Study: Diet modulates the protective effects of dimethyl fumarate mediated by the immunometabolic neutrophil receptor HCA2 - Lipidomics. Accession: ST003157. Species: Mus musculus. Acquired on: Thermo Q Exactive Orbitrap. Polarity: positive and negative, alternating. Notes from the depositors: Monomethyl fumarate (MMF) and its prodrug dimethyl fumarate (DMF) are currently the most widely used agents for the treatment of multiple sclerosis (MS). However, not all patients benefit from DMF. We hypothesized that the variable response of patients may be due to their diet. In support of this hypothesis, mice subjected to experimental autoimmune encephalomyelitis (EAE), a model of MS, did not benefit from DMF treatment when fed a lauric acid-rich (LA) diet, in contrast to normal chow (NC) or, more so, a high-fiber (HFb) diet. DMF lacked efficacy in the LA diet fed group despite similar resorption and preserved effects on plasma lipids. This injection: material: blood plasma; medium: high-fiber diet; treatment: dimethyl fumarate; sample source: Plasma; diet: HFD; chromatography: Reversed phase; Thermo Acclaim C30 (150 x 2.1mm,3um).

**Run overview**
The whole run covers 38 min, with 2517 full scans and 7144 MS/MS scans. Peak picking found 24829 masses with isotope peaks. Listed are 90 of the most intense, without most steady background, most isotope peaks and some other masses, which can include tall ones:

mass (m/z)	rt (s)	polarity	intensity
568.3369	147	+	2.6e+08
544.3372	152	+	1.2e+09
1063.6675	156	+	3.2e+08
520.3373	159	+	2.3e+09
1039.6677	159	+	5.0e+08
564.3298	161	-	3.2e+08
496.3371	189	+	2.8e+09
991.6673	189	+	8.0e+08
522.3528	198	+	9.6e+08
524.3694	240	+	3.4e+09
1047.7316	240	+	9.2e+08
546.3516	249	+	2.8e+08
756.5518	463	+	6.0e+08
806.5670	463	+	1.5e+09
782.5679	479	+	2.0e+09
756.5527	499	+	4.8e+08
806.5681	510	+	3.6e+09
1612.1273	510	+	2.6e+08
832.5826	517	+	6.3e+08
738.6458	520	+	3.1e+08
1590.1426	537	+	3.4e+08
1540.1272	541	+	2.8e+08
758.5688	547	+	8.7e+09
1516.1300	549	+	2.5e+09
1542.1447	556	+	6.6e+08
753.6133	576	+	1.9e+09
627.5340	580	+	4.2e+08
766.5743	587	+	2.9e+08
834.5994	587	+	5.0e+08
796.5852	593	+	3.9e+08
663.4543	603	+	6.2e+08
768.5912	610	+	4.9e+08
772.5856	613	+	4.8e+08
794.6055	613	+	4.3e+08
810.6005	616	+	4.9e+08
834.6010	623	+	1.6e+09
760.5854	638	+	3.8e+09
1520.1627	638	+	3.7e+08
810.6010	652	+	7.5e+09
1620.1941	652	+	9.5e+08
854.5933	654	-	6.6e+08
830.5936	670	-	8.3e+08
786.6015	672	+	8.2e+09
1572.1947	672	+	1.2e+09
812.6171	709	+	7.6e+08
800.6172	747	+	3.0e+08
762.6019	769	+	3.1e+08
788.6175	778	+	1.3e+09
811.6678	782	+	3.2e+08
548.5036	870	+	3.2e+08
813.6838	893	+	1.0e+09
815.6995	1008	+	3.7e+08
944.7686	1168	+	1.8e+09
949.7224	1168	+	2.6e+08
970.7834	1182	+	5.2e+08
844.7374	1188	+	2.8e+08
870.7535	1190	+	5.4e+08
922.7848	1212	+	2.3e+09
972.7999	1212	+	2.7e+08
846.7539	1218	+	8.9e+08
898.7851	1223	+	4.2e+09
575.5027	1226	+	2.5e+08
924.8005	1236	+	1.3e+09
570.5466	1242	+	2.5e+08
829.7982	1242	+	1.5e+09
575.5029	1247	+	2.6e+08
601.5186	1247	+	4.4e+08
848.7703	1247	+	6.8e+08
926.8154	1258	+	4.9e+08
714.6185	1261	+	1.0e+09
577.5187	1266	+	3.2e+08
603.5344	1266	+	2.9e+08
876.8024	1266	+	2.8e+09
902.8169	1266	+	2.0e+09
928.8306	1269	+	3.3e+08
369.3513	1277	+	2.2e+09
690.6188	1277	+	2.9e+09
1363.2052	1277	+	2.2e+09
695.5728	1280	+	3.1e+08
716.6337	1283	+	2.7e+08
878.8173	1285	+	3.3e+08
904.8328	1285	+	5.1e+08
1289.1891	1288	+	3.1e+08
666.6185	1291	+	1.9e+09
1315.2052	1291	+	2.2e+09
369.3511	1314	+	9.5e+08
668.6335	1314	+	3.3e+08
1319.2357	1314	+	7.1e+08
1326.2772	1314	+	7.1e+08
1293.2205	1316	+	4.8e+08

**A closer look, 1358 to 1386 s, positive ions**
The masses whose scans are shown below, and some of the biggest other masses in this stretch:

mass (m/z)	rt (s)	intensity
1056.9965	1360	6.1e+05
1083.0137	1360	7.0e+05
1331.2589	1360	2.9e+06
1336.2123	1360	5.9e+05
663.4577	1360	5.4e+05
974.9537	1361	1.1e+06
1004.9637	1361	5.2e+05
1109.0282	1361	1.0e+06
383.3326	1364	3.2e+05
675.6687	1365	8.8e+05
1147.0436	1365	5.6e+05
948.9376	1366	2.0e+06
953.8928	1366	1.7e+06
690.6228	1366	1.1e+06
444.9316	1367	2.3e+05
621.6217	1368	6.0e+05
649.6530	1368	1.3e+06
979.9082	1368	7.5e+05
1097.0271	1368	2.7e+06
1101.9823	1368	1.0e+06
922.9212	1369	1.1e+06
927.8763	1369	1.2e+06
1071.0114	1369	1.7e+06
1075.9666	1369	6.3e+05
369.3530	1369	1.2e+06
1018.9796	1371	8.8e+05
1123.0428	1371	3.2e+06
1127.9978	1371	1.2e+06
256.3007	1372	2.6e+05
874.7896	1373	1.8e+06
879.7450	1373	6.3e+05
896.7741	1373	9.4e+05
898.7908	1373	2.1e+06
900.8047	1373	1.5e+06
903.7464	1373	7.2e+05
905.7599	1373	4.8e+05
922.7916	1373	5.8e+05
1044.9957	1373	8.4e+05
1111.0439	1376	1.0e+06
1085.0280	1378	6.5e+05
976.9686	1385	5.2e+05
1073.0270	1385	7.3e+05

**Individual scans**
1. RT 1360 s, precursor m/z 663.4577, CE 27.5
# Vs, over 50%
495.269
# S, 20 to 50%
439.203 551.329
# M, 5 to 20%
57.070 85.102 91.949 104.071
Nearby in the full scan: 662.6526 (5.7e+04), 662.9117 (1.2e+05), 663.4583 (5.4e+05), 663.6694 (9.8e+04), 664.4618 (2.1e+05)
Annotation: [M+H]+ of C42H63O4P; probably Tris(2,4-di-tert-butylphenyl)phosphate, CC(C)(C)c1ccc(OP(=O)(Oc2ccc(C(C)(C)C)cc2C(C)(C)C)Oc2ccc(C(C)(C)C)cc2C(C)(C)C)c(C(C)(C)C)c1 or a near isomer.
Peak formulas, by exact mass: 551.329 C34H48O4P+ | 495.269 C30H40O4P+ | 439.203 C26H32O4P+ | 85.102 C6H13+ | 57.070 C4H9+
Chance of each structure for C42H63O4P [M+H]+: Tris(2,4-di-tert-butylphenyl)phosphate, CC(C)(C)c1ccc(OP(=O)(Oc2ccc(C(C)(C)C)cc2C(C)(C)C)Oc2ccc(C(C)(C)C)cc2C(C)(C)C)c(C(C)(C)C)c1: 0.38 | tris(3,5-ditert-butylphenyl) phosphate, CC(C)(C)c1cc(OP(=O)(Oc2cc(C(C)(C)C)cc(C(C)(C)C)c2)Oc2cc(C(C)(C)C)cc(C(C)(C)C)c2)cc(C(C)(C)C)c1: 0.04 | other: 0.58

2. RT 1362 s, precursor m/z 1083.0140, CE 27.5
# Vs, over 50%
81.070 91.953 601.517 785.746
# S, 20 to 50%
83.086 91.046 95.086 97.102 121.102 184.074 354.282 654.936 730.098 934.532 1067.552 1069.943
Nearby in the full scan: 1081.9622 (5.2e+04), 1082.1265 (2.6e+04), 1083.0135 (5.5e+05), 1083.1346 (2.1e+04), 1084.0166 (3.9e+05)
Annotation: Low-mass fragments fit 121.102 C9H13+, 97.102 C7H13+, 95.086 C7H11+, 83.086 C6H11+, 81.070 C6H9+. No formula scored well. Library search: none.

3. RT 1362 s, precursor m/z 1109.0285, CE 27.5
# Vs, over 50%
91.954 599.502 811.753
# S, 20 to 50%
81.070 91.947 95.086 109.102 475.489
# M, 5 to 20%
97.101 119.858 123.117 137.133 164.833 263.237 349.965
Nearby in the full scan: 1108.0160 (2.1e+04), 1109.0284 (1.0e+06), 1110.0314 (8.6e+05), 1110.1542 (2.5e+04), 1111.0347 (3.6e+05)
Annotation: Low-mass fragments fit 137.133 C10H17+, 123.117 C9H15+, 109.102 C8H13+, 97.101 C7H13+, 95.086 C7H11+, 81.070 C6H9+. No formula scored well. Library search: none.

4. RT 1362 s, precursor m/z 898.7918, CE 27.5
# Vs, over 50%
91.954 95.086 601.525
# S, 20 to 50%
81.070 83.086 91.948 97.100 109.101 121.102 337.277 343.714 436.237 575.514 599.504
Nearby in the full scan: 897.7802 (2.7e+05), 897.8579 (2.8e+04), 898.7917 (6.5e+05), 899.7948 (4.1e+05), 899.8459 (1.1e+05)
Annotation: Tentative composition C57H104NO6+. Likely class: Glycerolipids.
Peak formulas, by exact mass: 601.525 C39H69O4+ | 599.504 C39H67O4+ | 121.102 C9H13+ | 109.101 C8H13+ | 97.100 C7H13+ | 95.086 C7H11+ | 83.086 C6H11+ | 81.070 C6H9+

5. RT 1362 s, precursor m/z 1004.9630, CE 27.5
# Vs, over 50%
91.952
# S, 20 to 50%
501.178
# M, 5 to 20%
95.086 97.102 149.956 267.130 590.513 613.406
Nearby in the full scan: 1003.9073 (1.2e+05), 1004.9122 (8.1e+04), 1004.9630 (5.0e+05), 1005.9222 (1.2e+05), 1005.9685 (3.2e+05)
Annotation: Low-mass fragments fit 97.102 C7H13+, 95.086 C7H11+. No formula scored well. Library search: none.

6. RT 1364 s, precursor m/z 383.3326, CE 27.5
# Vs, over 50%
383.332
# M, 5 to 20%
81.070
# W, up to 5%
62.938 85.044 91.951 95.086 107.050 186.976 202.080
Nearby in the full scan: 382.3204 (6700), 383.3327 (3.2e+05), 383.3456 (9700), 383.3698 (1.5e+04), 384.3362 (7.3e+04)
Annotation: Likely formula C27H42O ([M+H]+, ion C27H43O+). Likely class: Steroids and steroid derivatives. This scan alone may not settle the call.
Peak formulas, by exact mass: 383.332 precursor | 107.050 C7H7O+ | 95.086 C7H11+ | 81.070 C6H9+
Chance of each structure for C27H42O [M+H]+: 3,5-cholestadien-7-one, CC(C)CCCC(C)C1CCC2C3C(=O)C=C4C=CCCC4(C)C3CCC12C: 0.15 | CC(C)CCCC(C)C1CCC2C3=CC(=O)C45CC4CCC5(C)C3CCC21C: 0.07 | CC(C)CCCC(C)C1CCC2C3=CC=C4CC(=O)CCC4(C)C3CCC21C: 0.06 | CC(C)CCCC(C)C1CCC2C3=CC(=O)C4CC=CCC4(C)C3CCC21C: 0.04 | CC(C)CCCC(C)C1CCC2C3C(C=O)=C4C=CCCC4(C)C3CCC12C: 0.04 | other: 0.64

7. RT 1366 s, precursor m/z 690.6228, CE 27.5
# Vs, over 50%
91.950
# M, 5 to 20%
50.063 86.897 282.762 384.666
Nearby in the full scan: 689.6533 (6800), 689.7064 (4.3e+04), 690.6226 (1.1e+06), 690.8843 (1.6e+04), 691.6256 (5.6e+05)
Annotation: Reads as inorganic or metal-containing ion.

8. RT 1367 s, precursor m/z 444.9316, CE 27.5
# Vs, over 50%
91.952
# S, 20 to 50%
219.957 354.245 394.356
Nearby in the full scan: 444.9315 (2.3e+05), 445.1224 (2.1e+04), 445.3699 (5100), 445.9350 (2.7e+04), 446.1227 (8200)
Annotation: Reads as inorganic or metal-containing ion. This scan alone may not settle the call.

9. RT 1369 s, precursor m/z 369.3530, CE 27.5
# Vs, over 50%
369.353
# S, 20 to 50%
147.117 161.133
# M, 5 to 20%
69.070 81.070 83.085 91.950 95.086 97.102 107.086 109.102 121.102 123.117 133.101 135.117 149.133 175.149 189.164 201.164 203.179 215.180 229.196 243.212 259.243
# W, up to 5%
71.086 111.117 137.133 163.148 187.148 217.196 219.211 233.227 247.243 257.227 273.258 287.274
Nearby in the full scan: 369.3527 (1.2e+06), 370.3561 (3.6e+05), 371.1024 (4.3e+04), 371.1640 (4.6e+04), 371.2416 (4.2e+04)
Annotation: The ion is C27H45+. Likely class: Steroids and steroid derivatives.
Peak formulas, by exact mass: 369.353 precursor | 287.274 C21H35+ loss of C6H10 | 273.258 C20H33+ loss of C7H12 | 259.243 C19H31+ | 257.227 C19H29+ | 247.243 C18H31+ | 243.212 C18H27+ | 233.227 C17H29+ | 229.196 C17H25+ | 219.211 C16H27+ | 217.196 C16H25+ | 215.180 C16H23+ | 203.179 C15H23+ | 201.164 C15H21+ | 189.164 C14H21+ | 187.148 C14H19+ | 175.149 C13H19+ | 163.148 C12H19+ | 161.133 C12H17+ | 149.133 C11H17+ | 147.117 C11H15+ | 137.133 C10H17+ | 135.117 C10H15+ | 133.101 C10H13+ | 123.117 C9H15+ | 121.102 C9H13+ | 111.117 C8H15+ | 109.102 C8H13+ | 107.086 C8H11+ | 97.102 C7H13+ | 95.086 C7H11+ | 83.085 C6H11+ | 81.070 C6H9+ | 71.086 C5H11+ | 69.070 C5H9+

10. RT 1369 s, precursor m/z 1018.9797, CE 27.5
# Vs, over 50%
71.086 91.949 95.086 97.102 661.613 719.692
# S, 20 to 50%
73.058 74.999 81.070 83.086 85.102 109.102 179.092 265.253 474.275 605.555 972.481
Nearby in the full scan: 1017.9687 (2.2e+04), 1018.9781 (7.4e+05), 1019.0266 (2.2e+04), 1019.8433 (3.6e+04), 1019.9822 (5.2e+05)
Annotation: Low-mass fragments fit 109.102 C8H13+, 97.102 C7H13+, 95.086 C7H11+, 85.102 C6H13+, 83.086 C6H11+, 81.070 C6H9+, 71.086 C5H11+. No formula scored well. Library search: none.

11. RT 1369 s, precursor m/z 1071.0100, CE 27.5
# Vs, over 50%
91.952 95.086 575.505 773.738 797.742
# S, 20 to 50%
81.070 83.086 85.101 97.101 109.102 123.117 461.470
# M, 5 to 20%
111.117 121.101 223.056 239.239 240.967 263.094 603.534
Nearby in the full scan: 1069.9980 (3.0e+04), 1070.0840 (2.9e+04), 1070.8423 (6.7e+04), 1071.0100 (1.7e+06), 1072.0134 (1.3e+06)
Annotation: Low-mass fragments fit 123.117 C9H15+, 121.101 C9H13+, 111.117 C8H15+, 109.102 C8H13+, 97.101 C7H13+, 95.086 C7H11+, 85.101 C6H13+, 83.086 C6H11+, 81.070 C6H9+. No formula scored well. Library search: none.

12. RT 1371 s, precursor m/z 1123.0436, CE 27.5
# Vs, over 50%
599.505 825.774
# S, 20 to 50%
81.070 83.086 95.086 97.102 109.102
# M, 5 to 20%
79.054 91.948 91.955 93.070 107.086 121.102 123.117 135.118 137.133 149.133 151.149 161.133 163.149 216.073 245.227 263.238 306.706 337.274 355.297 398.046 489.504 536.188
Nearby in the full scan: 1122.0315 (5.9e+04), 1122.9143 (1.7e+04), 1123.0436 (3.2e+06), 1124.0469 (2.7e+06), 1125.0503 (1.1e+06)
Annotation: Tentative composition C73H136NO6+.
Peak formulas, by exact mass: 825.774 C55H101O4+ | 489.504 C34H65O+ | 337.274 C21H37O3+ | 263.238 C18H31O+ | 245.227 C18H29+ | 163.149 C12H19+ | 161.133 C12H17+ | 151.149 C11H19+ | 149.133 C11H17+ | 137.133 C10H17+ | 135.118 C10H15+ | 123.117 C9H15+ | 121.102 C9H13+ | 109.102 C8H13+ | 107.086 C8H11+ | 97.102 C7H13+ | 95.086 C7H11+ | 93.070 C7H9+ | 83.086 C6H11+ | 81.070 C6H9+ | 79.054 C6H7+

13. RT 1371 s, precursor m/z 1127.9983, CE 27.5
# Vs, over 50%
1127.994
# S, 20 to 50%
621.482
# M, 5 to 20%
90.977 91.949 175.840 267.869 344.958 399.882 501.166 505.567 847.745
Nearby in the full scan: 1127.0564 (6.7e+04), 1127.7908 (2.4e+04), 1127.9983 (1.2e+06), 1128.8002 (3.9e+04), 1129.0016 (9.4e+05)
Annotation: Tentative composition C73H132NaO6+. This ion alone may not settle the call.

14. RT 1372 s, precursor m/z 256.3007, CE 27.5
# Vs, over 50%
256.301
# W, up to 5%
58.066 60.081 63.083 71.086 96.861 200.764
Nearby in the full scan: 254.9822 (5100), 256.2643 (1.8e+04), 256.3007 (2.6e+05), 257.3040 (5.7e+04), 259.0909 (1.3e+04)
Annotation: Tentatively Trimethyltetradecylammonium, CCCCCCCCCCCCCC[N+](C)(C)C or a related isomer (C17H38N, [M]+). Likely class: Organonitrogen compounds.
Peak formulas, by exact mass: 256.301 precursor | 71.086 C5H11+ | 60.081 C3H10N+ | 58.066 C3H8N+

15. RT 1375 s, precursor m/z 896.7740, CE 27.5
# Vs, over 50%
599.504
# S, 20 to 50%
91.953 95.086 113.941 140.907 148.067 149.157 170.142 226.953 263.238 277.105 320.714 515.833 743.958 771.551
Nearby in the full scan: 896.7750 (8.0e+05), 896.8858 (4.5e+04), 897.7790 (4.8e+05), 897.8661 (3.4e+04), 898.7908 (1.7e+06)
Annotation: Likely formula C57H98O6 ([M+NH4]+, ion C57H102NO6+). Much of the strong signal is not assigned to this ion.

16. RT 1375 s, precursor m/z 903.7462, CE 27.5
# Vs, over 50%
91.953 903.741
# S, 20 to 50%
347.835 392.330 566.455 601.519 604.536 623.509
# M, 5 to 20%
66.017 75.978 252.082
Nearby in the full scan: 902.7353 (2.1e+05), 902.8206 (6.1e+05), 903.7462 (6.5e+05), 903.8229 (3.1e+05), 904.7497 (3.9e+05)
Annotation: Tentative composition C59H99O6+. This ion alone may not settle the call.

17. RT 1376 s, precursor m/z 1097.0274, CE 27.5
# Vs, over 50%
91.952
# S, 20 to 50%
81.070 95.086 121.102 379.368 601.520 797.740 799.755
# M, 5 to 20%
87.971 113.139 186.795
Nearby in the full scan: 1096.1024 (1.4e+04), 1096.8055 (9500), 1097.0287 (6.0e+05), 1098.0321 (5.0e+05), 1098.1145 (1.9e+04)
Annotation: Tentative composition C71H134NO6+. This scan alone may not settle the call. Much of the strong signal is not assigned to this ion.

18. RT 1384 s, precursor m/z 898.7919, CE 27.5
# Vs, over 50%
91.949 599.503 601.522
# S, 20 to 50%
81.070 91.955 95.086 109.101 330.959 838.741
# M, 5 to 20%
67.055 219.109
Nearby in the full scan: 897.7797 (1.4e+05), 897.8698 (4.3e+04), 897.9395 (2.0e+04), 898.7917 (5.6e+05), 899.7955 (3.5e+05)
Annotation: Likely formula C57H100O6 ([M+NH4]+, ion C57H104NO6+). Likely class: Glycerolipids. This scan alone may not settle the call.
Peak formulas, by exact mass: 601.522 C39H69O4+ | 599.503 C39H67O4+ | 109.101 C8H13+ | 95.086 C7H11+ | 81.070 C6H9+ | 67.055 C5H7+

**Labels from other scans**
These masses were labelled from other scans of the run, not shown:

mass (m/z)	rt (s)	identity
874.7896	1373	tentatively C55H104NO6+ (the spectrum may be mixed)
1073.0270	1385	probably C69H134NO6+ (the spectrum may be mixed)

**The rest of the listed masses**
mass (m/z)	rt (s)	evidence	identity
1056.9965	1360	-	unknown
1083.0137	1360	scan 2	unknown
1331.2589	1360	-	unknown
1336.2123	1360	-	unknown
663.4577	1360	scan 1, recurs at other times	likely Tris(2,4-di-tert-butylphenyl)phosphate or an isomer, C42H63O4P [M+H]+, usually a lab contaminant (perhaps background, or a peak's tail)
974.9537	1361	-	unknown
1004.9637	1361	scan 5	unknown
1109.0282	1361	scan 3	unknown
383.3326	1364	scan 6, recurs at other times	probably C27H42O [M+H]+ (perhaps background, or a peak's tail)
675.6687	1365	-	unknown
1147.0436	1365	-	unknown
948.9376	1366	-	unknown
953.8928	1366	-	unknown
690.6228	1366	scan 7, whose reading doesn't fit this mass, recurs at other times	unknown (perhaps background, or a peak's tail)
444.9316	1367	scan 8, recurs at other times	probably an inorganic or metal-containing ion (perhaps background, or a peak's tail)
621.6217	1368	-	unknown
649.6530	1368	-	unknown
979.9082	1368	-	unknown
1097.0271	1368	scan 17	tentatively C71H134NO6+ (the spectrum may be mixed)
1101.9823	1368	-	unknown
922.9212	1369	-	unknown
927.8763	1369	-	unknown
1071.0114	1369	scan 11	unknown
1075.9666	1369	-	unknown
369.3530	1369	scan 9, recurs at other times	C27H45+ (perhaps background, or a peak's tail)
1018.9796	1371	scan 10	unknown
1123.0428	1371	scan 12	tentatively C73H136NO6+
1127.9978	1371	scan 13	tentatively C73H132NaO6+
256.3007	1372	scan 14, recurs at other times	tentatively Trimethyltetradecylammonium or an isomer, C17H38N [M]+, usually a lab contaminant (perhaps background, or a peak's tail)
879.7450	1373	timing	probably [M+H]+ of the molecule that gives 896.7741 (C57H98O6)
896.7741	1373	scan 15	probably C57H98O6 [M+NH4]+ (the spectrum may be mixed)
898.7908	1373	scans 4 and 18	probably C57H100O6 [M+NH4]+
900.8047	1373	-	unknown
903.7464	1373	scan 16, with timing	tentatively C59H99O6+, though it may just be [M+Na]+ of the molecule that gives 898.7908 (C57H100O6)
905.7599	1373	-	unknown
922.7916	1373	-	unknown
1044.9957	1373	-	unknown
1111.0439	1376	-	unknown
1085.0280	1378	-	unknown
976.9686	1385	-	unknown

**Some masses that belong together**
- At 1373 s, 2 masses probably come from one molecule, C57H98O6: 896.7741 [M+NH4]+ and 879.7450 [M+H]+.